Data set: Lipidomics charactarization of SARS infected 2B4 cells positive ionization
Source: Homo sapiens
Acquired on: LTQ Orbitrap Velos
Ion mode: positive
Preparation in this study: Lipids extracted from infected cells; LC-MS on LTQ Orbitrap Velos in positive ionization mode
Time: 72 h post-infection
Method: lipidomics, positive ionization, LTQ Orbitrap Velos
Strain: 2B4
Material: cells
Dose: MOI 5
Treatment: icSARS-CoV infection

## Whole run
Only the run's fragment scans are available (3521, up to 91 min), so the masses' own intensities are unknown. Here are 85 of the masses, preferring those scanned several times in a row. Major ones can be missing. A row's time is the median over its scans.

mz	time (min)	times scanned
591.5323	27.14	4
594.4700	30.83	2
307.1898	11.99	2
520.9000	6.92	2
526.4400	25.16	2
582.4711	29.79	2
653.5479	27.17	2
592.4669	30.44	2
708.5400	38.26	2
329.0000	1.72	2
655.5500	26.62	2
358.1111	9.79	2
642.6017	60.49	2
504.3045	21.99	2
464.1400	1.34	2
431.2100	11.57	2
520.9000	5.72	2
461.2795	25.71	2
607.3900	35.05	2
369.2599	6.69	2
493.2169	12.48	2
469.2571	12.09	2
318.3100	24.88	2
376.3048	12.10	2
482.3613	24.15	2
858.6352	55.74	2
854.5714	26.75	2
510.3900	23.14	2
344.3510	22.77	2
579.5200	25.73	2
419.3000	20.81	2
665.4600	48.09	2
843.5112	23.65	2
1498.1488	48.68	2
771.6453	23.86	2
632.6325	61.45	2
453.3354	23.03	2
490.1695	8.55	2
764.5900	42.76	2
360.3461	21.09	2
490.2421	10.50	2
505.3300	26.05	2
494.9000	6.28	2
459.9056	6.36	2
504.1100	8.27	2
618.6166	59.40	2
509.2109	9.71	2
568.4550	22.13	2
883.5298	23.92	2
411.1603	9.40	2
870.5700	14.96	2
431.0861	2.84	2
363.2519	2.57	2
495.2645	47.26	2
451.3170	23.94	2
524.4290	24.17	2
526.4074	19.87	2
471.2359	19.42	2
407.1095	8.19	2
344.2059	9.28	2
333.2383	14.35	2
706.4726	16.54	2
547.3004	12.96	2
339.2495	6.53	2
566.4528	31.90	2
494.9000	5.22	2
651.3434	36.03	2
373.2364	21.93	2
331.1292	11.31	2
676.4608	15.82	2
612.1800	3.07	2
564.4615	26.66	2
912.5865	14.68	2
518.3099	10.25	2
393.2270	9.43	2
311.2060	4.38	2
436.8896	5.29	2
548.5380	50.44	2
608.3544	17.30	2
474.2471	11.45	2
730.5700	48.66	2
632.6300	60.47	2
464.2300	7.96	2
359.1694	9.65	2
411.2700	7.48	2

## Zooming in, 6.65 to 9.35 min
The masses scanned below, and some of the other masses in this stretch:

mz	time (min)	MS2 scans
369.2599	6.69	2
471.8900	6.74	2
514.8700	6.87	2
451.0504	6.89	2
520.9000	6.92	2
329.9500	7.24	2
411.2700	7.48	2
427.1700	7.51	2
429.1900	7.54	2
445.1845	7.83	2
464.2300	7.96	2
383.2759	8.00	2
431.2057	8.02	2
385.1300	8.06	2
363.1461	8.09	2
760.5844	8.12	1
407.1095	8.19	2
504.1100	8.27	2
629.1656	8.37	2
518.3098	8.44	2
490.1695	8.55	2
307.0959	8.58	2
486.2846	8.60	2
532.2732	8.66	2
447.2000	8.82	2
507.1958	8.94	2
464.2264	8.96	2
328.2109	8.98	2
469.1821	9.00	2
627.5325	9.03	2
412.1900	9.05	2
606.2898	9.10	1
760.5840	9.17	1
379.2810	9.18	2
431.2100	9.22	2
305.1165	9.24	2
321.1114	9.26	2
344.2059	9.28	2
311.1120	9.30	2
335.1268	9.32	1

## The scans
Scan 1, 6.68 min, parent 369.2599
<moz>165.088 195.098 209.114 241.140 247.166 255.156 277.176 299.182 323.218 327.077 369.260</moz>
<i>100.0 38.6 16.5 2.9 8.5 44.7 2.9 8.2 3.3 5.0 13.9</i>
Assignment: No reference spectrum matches. Formula candidates: C19H38NaO5+, score 0.14.

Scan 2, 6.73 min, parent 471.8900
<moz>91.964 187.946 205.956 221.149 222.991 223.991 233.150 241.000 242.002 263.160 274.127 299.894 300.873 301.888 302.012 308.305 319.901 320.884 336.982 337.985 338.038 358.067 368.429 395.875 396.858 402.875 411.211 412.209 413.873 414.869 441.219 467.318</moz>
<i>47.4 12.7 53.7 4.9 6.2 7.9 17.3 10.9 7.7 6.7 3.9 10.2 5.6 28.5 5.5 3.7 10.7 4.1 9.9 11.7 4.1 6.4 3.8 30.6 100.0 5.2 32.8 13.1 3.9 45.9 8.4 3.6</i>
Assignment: Reads as inorganic or metal-containing ion.

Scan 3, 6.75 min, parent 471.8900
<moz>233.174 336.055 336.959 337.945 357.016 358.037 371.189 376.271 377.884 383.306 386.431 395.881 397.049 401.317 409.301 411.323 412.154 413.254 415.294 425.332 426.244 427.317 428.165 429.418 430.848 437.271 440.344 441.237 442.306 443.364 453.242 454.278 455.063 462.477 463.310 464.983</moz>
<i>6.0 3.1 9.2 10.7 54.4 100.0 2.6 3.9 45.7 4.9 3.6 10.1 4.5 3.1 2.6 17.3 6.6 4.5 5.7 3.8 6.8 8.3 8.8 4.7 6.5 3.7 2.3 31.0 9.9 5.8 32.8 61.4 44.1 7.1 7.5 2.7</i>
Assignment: Reads as inorganic or metal-containing ion. A better scan would help confirm this.

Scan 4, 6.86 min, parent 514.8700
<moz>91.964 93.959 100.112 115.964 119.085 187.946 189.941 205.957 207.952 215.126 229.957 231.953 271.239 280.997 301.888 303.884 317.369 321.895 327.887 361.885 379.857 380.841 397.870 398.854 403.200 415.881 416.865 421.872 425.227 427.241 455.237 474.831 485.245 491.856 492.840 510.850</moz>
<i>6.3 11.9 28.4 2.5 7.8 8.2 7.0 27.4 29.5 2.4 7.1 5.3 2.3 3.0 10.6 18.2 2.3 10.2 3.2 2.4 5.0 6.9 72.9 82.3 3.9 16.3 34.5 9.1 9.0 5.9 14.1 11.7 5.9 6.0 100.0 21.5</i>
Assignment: Reads as inorganic or metal-containing ion.

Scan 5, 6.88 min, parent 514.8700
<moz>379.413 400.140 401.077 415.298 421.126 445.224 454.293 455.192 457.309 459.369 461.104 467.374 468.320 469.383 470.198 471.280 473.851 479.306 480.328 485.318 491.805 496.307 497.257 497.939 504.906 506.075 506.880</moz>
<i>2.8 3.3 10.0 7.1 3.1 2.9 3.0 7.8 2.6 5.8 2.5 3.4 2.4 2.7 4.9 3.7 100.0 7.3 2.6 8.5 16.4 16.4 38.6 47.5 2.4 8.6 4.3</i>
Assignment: Reads as inorganic or metal-containing ion. A better scan would help confirm this.

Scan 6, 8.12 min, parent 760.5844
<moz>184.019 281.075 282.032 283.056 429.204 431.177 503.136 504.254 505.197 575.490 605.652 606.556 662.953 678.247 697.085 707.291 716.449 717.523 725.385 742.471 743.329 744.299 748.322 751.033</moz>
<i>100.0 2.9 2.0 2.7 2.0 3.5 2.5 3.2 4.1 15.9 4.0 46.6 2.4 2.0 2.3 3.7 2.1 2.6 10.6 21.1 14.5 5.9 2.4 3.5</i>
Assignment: Ion formula probably C42H83NO8P+. Much of the strong signal is not assigned to this ion.

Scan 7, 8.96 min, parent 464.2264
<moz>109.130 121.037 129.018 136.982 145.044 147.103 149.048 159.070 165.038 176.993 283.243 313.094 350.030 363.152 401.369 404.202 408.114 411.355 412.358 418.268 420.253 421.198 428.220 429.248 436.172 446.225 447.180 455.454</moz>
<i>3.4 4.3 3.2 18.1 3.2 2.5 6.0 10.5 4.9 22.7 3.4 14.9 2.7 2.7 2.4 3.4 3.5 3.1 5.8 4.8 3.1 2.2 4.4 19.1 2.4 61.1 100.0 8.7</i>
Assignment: Ion formula probably C24H34NO8+. A better scan would help confirm this. Much of the strong signal is not assigned to this ion.

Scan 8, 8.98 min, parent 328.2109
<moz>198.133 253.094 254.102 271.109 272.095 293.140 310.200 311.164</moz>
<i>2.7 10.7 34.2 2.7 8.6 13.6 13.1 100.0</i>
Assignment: Ion formula probably C17H30NO5+. A better scan would help confirm this. Much of the strong signal is not assigned to this ion.

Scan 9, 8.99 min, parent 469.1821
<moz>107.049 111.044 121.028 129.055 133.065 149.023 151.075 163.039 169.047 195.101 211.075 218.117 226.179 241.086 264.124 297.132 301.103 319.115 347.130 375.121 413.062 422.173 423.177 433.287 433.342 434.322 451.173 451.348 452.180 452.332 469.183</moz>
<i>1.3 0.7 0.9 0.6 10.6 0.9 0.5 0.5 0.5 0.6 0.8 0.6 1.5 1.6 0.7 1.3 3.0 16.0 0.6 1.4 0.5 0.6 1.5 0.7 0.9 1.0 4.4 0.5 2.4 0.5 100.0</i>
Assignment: Ion formula probably C24H30NaO8+. A better scan would help confirm this.
Peak formulas, by exact mass: 107.049: C7H7O+; 111.044: C6H7O2+; 121.028: C7H5O2+; 133.065: C9H9O+; 149.023: C8H5O3+; 211.075: C14H11O2+; 241.086: C15H13O3+; 297.132: C15H21O6+; 301.103: C15H18NaO5+; 319.115: C15H20NaO6+; 423.177: C23H28NaO6+; 451.173: C24H28NaO7+; 452.180: C24H29NaO7+•; 469.183: precursor

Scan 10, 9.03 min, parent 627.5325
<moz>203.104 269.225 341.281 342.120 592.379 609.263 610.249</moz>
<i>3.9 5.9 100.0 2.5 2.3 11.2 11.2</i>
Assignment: Ion formula probably C41H71O4+.

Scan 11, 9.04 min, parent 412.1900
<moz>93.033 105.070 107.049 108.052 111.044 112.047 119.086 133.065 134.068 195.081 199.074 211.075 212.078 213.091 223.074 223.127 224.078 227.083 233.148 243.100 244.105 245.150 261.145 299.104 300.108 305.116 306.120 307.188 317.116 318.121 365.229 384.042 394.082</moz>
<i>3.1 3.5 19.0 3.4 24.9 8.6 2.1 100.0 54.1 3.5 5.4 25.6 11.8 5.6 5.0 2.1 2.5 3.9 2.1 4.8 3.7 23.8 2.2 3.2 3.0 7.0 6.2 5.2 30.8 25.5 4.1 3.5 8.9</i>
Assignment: Ion formula probably C21H31ClNO5+. A better scan would help confirm this.
Peak formulas, by exact mass: 107.049: C7H7O+; 111.044: C6H7O2+; 133.065: C9H9O+; 199.074: C13H11O2+; 211.075: C14H11O2+; 213.091: C14H13O2+; 223.074: C9H16ClO4+; 243.100: C9H20ClO5+; 317.116: C18H20ClNO2+•; 318.121: C15H23ClO5+•

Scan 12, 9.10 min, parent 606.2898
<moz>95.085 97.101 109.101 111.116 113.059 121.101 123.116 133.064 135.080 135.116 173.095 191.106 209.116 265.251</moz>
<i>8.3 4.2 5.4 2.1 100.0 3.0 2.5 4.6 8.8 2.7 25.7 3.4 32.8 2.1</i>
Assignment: Likely formula C31H40O11 ([M+NH4]+, ion C31H44NO11+). Likely class: Benzene and substituted derivatives.
Peak formulas, by exact mass: 95.085: C7H11+; 97.101: C7H13+; 109.101: C8H13+; 113.059: C6H9O2+; 133.064: C9H9O+; 135.080: C9H11O+; 173.095: C12H13O+; 209.116: C12H17O3+

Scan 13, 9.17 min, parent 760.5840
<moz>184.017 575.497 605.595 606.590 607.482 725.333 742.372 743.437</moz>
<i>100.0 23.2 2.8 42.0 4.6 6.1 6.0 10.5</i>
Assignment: Composition C42H83NO8P+; not identified further. A better scan would help confirm this.

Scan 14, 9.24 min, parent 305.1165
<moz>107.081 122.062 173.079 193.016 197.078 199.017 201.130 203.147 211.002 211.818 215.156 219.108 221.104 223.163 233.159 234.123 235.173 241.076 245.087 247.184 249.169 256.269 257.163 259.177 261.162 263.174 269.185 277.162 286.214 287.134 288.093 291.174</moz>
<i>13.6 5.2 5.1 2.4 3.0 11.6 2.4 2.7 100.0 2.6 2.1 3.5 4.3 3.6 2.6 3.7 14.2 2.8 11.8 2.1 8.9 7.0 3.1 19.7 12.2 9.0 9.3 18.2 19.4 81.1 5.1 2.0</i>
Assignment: Composition C20H17O3+; not identified further. A better scan would help confirm this. Much of the strong signal is not assigned to this ion.

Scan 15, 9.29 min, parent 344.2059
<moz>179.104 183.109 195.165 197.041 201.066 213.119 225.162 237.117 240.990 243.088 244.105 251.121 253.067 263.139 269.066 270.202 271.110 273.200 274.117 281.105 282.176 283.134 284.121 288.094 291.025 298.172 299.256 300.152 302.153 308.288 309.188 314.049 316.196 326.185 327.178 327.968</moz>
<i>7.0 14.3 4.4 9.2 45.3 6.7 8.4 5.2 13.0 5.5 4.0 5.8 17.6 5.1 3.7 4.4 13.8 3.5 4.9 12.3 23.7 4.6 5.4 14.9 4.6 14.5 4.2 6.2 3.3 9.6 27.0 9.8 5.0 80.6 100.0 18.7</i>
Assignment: Ion formula probably C17H30NO6+. A better scan would help confirm this. Much of the strong signal is not assigned to this ion.

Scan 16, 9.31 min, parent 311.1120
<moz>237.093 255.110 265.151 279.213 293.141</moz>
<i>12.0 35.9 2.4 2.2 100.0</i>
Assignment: Composition C15H19O7+; not identified further. A better scan would help confirm this. Much of the strong signal is not assigned to this ion.

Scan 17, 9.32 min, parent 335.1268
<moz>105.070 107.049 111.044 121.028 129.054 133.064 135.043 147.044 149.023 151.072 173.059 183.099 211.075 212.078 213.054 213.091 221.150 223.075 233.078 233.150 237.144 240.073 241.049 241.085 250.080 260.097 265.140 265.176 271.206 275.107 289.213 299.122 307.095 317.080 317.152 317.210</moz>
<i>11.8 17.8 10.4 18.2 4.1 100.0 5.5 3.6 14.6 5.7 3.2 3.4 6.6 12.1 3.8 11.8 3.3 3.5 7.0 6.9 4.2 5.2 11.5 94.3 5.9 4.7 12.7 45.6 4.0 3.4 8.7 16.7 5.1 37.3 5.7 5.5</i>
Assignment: Ion formula probably C21H19O4+.
Peak formulas, by exact mass: 105.070: C8H9+; 107.049: C7H7O+; 111.044: C6H7O2+; 121.028: C7H5O2+; 129.054: C6H9O3+; 133.064: C9H9O+; 135.043: C8H7O2+; 149.023: C8H5O3+; 211.075: C14H11O2+; 213.091: C14H13O2+; 241.049: C14H9O4+; 241.085: C15H13O3+; 307.095: C19H15O4+

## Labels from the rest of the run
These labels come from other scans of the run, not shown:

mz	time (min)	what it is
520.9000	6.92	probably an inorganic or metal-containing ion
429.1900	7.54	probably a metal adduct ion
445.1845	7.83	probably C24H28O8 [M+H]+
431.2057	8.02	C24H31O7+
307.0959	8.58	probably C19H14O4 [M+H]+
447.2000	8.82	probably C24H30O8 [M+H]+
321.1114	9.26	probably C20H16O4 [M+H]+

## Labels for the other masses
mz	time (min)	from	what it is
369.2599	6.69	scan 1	unknown
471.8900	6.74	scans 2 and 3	probably an inorganic or metal-containing ion
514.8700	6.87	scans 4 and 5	probably an inorganic or metal-containing ion
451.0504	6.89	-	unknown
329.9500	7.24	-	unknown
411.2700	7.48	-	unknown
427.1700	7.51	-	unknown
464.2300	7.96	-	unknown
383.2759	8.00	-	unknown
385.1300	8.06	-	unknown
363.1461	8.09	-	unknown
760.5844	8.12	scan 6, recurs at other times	tentatively C42H83NO8P+ (the spectrum may be mixed) (perhaps background, or a peak's tail)
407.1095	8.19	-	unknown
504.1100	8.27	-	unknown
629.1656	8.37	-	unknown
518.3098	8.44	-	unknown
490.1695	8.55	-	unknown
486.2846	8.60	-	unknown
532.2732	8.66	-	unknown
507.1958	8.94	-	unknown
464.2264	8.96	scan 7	tentatively C24H34NO8+ (the spectrum may be mixed)
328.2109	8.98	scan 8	tentatively C17H30NO5+ (the spectrum may be mixed)
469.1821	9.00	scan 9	tentatively C24H30NaO8+
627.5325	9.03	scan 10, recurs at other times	tentatively C41H71O4+ (perhaps background, or a peak's tail)
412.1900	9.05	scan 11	tentatively C21H31ClNO5+
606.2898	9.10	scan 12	probably C31H40O11 [M+NH4]+
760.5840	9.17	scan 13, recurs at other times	probably C42H83NO8P+ (perhaps background, or a peak's tail)
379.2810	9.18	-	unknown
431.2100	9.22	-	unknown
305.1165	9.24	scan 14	probably C20H17O3+ (the spectrum may be mixed)
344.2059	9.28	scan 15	tentatively C17H30NO6+ (the spectrum may be mixed)
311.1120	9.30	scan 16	probably C15H19O7+ (the spectrum may be mixed)
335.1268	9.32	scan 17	tentatively C21H19O4+